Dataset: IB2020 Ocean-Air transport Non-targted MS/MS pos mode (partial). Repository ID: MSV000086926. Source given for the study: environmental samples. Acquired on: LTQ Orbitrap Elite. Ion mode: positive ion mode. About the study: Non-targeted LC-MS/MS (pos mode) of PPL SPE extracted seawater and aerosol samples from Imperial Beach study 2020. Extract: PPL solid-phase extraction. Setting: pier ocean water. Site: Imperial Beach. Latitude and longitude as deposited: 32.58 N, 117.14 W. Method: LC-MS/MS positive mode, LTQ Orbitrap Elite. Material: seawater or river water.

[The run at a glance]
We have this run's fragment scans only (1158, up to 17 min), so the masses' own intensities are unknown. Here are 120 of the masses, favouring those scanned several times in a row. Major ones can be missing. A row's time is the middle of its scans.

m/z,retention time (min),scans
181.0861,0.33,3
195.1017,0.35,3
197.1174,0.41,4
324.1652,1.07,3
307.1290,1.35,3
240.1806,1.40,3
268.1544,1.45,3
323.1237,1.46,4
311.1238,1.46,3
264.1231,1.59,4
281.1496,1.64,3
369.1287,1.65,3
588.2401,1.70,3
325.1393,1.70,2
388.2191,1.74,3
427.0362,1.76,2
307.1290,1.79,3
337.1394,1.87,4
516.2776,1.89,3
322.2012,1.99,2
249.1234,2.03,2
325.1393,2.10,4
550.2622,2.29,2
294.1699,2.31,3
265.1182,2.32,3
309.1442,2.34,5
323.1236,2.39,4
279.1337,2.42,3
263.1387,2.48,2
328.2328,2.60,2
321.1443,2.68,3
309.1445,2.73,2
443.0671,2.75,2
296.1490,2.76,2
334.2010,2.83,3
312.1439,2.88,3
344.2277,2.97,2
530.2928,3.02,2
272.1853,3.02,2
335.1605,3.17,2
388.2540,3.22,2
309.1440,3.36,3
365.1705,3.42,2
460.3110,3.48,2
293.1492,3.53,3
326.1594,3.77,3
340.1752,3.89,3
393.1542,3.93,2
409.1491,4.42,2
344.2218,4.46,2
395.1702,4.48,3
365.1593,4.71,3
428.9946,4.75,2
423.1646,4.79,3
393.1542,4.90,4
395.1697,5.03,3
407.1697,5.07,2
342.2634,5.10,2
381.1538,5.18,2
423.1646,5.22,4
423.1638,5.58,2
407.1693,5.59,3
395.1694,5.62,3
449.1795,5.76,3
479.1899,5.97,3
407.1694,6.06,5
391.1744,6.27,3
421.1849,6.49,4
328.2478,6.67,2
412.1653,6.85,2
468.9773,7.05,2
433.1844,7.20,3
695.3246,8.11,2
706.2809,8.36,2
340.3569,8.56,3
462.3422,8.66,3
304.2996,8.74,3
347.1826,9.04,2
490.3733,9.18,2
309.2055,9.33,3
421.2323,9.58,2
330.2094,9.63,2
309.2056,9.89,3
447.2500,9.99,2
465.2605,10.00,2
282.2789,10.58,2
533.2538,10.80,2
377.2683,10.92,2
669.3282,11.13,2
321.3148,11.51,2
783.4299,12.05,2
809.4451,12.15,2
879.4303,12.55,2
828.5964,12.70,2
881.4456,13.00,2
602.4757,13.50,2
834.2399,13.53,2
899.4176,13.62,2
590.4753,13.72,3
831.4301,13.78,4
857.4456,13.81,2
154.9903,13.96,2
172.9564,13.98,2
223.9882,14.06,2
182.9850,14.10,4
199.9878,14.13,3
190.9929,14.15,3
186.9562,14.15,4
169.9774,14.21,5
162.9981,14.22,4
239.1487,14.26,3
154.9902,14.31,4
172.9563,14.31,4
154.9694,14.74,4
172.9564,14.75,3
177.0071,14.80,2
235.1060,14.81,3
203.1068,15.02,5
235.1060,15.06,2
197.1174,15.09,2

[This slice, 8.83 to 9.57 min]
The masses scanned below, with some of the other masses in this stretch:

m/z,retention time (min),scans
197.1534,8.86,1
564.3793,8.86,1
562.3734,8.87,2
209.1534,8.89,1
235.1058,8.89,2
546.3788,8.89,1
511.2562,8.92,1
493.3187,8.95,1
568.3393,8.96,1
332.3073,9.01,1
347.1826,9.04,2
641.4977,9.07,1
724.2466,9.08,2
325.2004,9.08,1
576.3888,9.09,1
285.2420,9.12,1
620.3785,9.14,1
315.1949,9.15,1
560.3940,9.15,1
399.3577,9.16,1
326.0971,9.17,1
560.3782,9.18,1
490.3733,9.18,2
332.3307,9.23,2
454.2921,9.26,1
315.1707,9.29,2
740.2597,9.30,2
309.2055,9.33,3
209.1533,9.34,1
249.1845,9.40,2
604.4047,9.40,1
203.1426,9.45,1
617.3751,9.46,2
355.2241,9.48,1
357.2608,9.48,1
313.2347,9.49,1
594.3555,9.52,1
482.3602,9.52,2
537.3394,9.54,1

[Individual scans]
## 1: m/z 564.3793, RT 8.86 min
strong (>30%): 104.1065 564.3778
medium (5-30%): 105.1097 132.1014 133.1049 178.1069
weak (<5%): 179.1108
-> [M+H]+ of C32H51NO7; a weak lead is LDGCC 22:6, CCC=CCC=CCC=CCC=CCC=CCC=CCCC(=O)OCC(O)COC(OCC[N+](C)(C)C)C(=O)[O-] or something close to it. The selected precursor is its M+2 isotope peak. (p = 0.60)

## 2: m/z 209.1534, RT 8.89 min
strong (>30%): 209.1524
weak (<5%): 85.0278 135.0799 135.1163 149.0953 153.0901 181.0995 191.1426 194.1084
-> Likely formula C13H20O2 ([M+H]+, ion C13H21O2+). (p = 0.86).
Assigned peaks: 85.0278 C4H5O2+; 135.0799 C9H11O+ (loss of C4H10O); 135.1163 C10H15+ (loss of C3H6O2); 149.0953 C10H13O+ (loss of C3H8O); 153.0901 C9H13O2+ (loss of C4H8); 191.1426 C13H19O+ (loss of H2O); 209.1524 C13H21O2+ (precursor)

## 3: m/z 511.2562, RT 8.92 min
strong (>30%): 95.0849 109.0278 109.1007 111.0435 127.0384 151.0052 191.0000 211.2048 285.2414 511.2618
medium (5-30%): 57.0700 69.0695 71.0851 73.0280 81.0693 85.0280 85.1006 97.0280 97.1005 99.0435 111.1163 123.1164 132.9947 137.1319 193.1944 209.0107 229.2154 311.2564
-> Formula candidates: C23H43O10S+ 0.17. Fragments with one fitting formula: 137.1319 C10H17+, 127.0384 C6H7O3+, 123.1164 C9H15+, 111.1163 C8H15+, 111.0435 C6H7O2+, 109.1007 C8H13+, 109.0278 C6H5O2+, 99.0435 C5H7O2+, 97.1005 C7H13+, 97.0280 C5H5O2+, 95.0849 C7H11+, 85.1006 C6H13+, 85.0280 C4H5O2+, 81.0693 C6H9+, 73.0280 C3H5O2+, 71.0851 C5H11+, 69.0695 C5H9+, 57.0700 C4H9+.

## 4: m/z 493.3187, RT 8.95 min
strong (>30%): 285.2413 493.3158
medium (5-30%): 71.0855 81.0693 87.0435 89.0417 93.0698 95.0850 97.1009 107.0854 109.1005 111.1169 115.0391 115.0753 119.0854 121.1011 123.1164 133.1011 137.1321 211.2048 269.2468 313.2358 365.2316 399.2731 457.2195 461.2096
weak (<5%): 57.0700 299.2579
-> Formula candidates: C25H49O7S+ 0.82. The first would be C25H48O7S as [M+H]+. Assuming C25H49O7S+: fragments: 399.2731 C22H39O6+, 313.2358 C18H33O4+, 285.2413 C17H33O3+, 269.2468 C17H33O2+, 211.2048 C14H27O+, 137.1321 C10H17+, 133.1011 C10H13+, 123.1164 C9H15+, 121.1011 C9H13+, 119.0854 C9H11+, 115.0753 C6H11O2+, 115.0391 C5H7O3+, 111.1169 C8H15+, 109.1005 C8H13+, 107.0854 C8H11+, 97.1009 C7H13+, 95.0850 C7H11+, 93.0698 C7H9+, 89.0417 C4H9S+, 87.0435 C4H7O2+, 81.0693 C6H9+, 71.0855 C5H11+, 57.0700 C4H9+.

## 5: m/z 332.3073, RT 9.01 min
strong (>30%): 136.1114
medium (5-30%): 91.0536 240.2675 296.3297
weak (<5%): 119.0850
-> Formula candidates: C20H43ClN+ 0.11. Mass differences fit HCl to 296.3297. Fragments with one fitting formula: 136.1114 C9H14N+, 91.0536 C7H7+. Often a marker: 91.0536 (benzyl or tropylium); isomers are possible.

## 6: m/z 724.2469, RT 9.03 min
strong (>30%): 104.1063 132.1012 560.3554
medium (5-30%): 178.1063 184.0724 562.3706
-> Fragments with one fitting formula: 132.1012 C6H14NO2+, 104.1063 C5H14NO+. Often a marker: 104.1063 (choline); isomers are possible.

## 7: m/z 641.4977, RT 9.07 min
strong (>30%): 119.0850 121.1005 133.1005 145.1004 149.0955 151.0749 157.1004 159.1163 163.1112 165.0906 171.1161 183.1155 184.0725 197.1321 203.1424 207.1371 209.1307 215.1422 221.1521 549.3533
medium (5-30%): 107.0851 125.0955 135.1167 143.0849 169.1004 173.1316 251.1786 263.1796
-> Fragments with one fitting formula: 173.1316 C13H17+, 171.1161 C13H15+, 169.1004 C13H13+, 165.0906 C10H13O2+, 163.1112 C11H15O+, 159.1163 C12H15+, 157.1004 C12H13+, 151.0749 C9H11O2+, 149.0955 C10H13O+, 145.1004 C11H13+, 143.0849 C11H11+, 135.1167 C10H15+, 133.1005 C10H13+, 125.0955 C8H13O+, 121.1005 C9H13+, 119.0850 C9H11+, 107.0851 C8H11+.

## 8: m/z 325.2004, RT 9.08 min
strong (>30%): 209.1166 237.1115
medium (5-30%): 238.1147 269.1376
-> Likely formula C18H28O5 ([M+H]+, ion C18H29O5+). (p = 0.82).
Assigned peaks: 209.1166 C12H17O3+; 237.1115 C13H17O4+ (loss of C5H12O); 269.1376 C14H21O5+ (loss of C4H8)

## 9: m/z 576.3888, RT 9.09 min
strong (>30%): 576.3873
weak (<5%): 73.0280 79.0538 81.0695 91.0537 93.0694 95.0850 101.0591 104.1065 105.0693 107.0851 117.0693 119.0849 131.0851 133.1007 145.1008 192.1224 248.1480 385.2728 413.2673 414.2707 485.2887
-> Ion formula probably C33H54NO7+. (p = 0.70).
Assigned peaks: 73.0280 C3H5O2+; 79.0538 C6H7+; 81.0695 C6H9+; 91.0537 C7H7+; 93.0694 C7H9+; 95.0850 C7H11+; 101.0591 C5H9O2+; 104.1065 C5H14NO+; 105.0693 C8H9+; 107.0851 C8H11+; 117.0693 C9H9+; 119.0849 C9H11+; 131.0851 C10H11+; 133.1007 C10H13+; 145.1008 C11H13+; 192.1224 C8H18NO4+; 248.1480 C11H22NO5+; 385.2728 C25H37O3+; 413.2673 C26H37O4+; 576.3873 C33H54NO7+ (precursor)

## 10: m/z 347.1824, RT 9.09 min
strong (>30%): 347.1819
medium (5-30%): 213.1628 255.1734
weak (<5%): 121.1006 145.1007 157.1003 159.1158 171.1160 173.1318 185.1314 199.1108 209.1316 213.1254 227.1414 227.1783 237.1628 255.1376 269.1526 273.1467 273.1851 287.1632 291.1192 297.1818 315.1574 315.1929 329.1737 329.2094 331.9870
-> Appears at about the same time as scan 8, and the two masses fit one molecule, C18H28O5, as [M+H]+ there and [M+Na]+ here. So this ion is probably C18H28NaO5+.
Assigned peaks: 121.1006 C9H13+; 145.1007 C11H13+; 157.1003 C12H13+; 159.1158 C12H15+; 171.1160 C13H15+; 173.1318 C13H17+; 185.1314 C14H17+; 209.1316 C16H17+; 213.1628 C16H21+; 227.1414 C16H19O+; 227.1783 C17H23+; 255.1376 C17H19O2+; 255.1734 C18H23O+; 269.1526 C18H21O2+; 273.1467 C17H21O3+; 287.1632 C18H23O3+; 291.1192 C14H20NaO5+ (loss of C4H8); 347.1819 C18H28NaO5+ (precursor)

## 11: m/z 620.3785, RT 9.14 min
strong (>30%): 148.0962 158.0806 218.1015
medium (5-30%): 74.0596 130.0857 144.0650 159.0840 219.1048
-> Formula candidates: C34H54NO9+ 0.70. Assuming C34H54NO9+: assigned ions: 218.1015 C9H16NO5+, 158.0806 C7H12NO3+.

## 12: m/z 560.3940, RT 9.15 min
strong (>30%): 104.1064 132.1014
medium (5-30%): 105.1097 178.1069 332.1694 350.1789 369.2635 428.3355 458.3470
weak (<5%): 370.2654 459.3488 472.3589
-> Formula candidates: C33H54NO6+ 0.73. Assuming C33H54NO6+: assigned ions: 458.3470 C25H48NO6+, 428.3355 C24H46NO5+, 178.1069 C7H16NO4+, 132.1014 C6H14NO2+, 104.1064 C5H14NO+.

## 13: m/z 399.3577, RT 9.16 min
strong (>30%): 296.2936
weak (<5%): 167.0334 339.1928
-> Likely formula C23H46N2O3 ([M+H]+, ion C23H47N2O3+). (p = 0.90). Class: Carboxylic acids and derivatives. This scan alone may not settle the call.
Assigned peaks: 296.2936 C19H38NO+
Possible structures for C23H46N2O3 [M+H]+ (probability): pendecamaine, CCCCCCCCCCCCCCCC(=O)NCCC[N+](C)(C)CC(=O)[O-]: 46%; not listed: 54%

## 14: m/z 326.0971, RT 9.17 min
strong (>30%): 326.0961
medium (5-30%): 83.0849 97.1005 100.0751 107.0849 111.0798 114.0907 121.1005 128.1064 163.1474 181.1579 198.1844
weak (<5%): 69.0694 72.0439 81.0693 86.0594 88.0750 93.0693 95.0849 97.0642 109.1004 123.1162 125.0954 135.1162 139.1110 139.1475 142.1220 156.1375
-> Fragments with one fitting formula: 156.1375 C9H18NO+, 128.1064 C7H14NO+, 125.0954 C8H13O+, 123.1162 C9H15+, 121.1005 C9H13+, 114.0907 C6H12NO+, 111.0798 C7H11O+, 109.1004 C8H13+, 107.0849 C8H11+, 100.0751 C5H10NO+, 97.1005 C7H13+, 97.0642 C6H9O+, 95.0849 C7H11+, 93.0693 C7H9+, 88.0750 C4H10NO+, 86.0594 C4H8NO+, 83.0849 C6H11+, 81.0693 C6H9+, 72.0439 C3H6NO+, 69.0694 C5H9+.

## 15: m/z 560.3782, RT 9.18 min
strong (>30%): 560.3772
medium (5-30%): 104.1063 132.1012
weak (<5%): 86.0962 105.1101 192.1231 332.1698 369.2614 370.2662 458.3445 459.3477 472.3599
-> Formula candidates: C29H54NO9+ 0.77. Assuming C29H54NO9+: assigned ions: 472.3599 C26H50NO6+, 458.3445 C25H48NO6+, 369.2614 C21H37O5+, 332.1698 C15H26NO7+, 192.1231 C8H18NO4+, 132.1012 C6H14NO2+, 104.1063 C5H14NO+, 86.0962 C5H12N+.

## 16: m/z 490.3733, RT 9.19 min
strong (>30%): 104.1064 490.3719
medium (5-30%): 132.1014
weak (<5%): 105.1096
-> [M+H]+ of C26H51NO7; probably LDGCC 16:0, CCCCCCCCCCCCCCCC(=O)OCC(O)COC(OCC[N+](C)(C)C)C(=O)[O-] or a near isomer. (p = 0.84).
Assigned peaks: 104.1064 C5H14NO+; 132.1014 C6H14NO2+; 490.3719 C26H52NO7+ (precursor)

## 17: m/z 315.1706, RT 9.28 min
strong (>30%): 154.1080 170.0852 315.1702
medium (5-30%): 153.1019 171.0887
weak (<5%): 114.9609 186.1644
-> Fragments with one fitting formula: 154.1080 C6H12N5+, 153.1019 C8H13N2O+.

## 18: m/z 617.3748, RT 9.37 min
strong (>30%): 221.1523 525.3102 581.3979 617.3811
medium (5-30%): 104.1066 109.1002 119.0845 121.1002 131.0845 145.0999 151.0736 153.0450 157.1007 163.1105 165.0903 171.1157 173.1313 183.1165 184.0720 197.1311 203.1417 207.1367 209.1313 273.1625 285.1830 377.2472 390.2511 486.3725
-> Fragments with one fitting formula: 173.1313 C13H17+, 171.1157 C13H15+, 157.1007 C12H13+, 131.0845 C10H11+, 121.1002 C9H13+, 119.0845 C9H11+, 109.1002 C8H13+, 104.1066 C5H14NO+. Often a marker: 104.1066 (choline); isomers are possible.

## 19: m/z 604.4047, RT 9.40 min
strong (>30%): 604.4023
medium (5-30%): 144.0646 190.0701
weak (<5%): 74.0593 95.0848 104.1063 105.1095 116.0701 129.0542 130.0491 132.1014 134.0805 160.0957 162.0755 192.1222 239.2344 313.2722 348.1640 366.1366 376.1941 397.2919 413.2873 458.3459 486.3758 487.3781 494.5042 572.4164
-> Mass differences fit C6H10O4 to 458.3459. Fragments with one fitting formula: 162.0755 C6H12NO4+, 160.0957 C7H14NO3+, 144.0646 C6H10NO3+, 134.0805 C5H12NO3+, 132.1014 C6H14NO2+, 130.0491 C5H8NO3+, 129.0542 C6H9O3+, 116.0701 C5H10NO2+, 104.1063 C5H14NO+, 95.0848 C7H11+, 74.0593 C3H8NO+. Often a marker: 104.1063 (choline); isomers are possible.

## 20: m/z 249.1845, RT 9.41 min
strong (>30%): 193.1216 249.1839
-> Likely formula C16H24O2 ([M+H]+, ion C16H25O2+). (p = 0.78).
Assigned peaks: 193.1216 C12H17O2+ (loss of C4H8); 249.1839 C16H25O2+ (precursor)
Possible structures for C16H24O2 [M+H]+ (probability): 3',5'-Bis(tert-butyl)-4'-hydroxyacetophenone, CC(=O)c1cc(C(C)(C)C)c(O)c(C(C)(C)C)c1: 33%; not listed: 67%

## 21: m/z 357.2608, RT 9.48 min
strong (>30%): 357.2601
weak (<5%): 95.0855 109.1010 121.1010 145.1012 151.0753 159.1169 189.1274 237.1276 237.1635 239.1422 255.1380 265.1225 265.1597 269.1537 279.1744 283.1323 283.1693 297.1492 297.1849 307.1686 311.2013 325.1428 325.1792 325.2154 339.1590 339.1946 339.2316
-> Composition C18H38NaO5+; not identified further. This ion alone may not settle the call.

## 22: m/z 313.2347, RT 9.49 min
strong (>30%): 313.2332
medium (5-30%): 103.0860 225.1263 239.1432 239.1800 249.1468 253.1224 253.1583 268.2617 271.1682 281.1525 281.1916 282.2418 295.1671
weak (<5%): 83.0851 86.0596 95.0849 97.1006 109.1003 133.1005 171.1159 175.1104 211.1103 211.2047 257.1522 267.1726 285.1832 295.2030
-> Composition C16H34NaO4+; not identified further. This ion alone may not settle the call.

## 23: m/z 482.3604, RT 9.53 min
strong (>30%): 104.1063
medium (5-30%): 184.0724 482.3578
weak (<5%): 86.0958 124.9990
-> Likely the lipid LPC O-16:0 (C24H52NO6P, [M+H]+). (p = 0.84).
Assigned peaks: 86.0958 C5H12N+; 104.1063 C5H14NO+; 124.9990 C2H6O4P+; 184.0724 C5H15NO4P+; 482.3578 C24H53NO6P+ (precursor)

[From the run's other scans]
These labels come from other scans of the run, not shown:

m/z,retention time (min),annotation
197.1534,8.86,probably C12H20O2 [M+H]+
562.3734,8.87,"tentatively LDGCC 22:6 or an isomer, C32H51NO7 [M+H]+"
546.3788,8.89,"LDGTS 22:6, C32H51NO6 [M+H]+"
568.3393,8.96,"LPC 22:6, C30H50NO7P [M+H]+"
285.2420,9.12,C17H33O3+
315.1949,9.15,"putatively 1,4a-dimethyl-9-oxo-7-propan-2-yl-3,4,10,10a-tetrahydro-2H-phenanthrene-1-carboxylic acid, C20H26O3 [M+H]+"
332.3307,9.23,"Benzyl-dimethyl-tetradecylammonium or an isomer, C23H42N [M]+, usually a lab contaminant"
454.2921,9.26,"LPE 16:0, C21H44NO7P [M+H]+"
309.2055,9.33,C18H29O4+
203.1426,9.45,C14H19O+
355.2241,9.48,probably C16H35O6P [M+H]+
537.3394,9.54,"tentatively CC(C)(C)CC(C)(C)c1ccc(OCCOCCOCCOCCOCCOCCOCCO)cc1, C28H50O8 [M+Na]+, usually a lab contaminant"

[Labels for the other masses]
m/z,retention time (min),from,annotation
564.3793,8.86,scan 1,perhaps an isotope peak of C32H52NO7+
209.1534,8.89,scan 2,probably C13H20O2 [M+H]+
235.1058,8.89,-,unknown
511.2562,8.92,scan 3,unknown
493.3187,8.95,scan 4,unknown
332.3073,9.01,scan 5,unknown
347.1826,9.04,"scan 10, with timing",probably [M+Na]+ of the molecule that gives 325.2004 (C18H28O5)
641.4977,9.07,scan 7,unknown
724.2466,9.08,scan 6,unknown
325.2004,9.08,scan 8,probably C18H28O5 [M+H]+
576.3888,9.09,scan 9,tentatively C33H54NO7+
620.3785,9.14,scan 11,unknown
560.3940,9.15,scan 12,unknown
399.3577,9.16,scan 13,probably C23H46N2O3 [M+H]+
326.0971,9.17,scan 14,unknown
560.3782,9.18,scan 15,unknown
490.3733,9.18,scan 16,"likely LDGCC 16:0 or an isomer, C26H51NO7 [M+H]+"
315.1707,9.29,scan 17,unknown
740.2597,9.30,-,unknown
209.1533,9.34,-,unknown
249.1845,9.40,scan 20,probably C16H24O2 [M+H]+
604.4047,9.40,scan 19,unknown
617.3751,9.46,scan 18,unknown
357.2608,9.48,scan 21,probably C18H38NaO5+
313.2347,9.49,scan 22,probably C16H34NaO4+
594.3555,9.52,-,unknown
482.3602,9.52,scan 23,"likely LPC O-16:0, C24H52NO6P [M+H]+"

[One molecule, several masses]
- At 9.08 min, 2 masses probably come from one molecule, C18H28O5: 325.2004 [M+H]+ and 347.1826 [M+Na]+.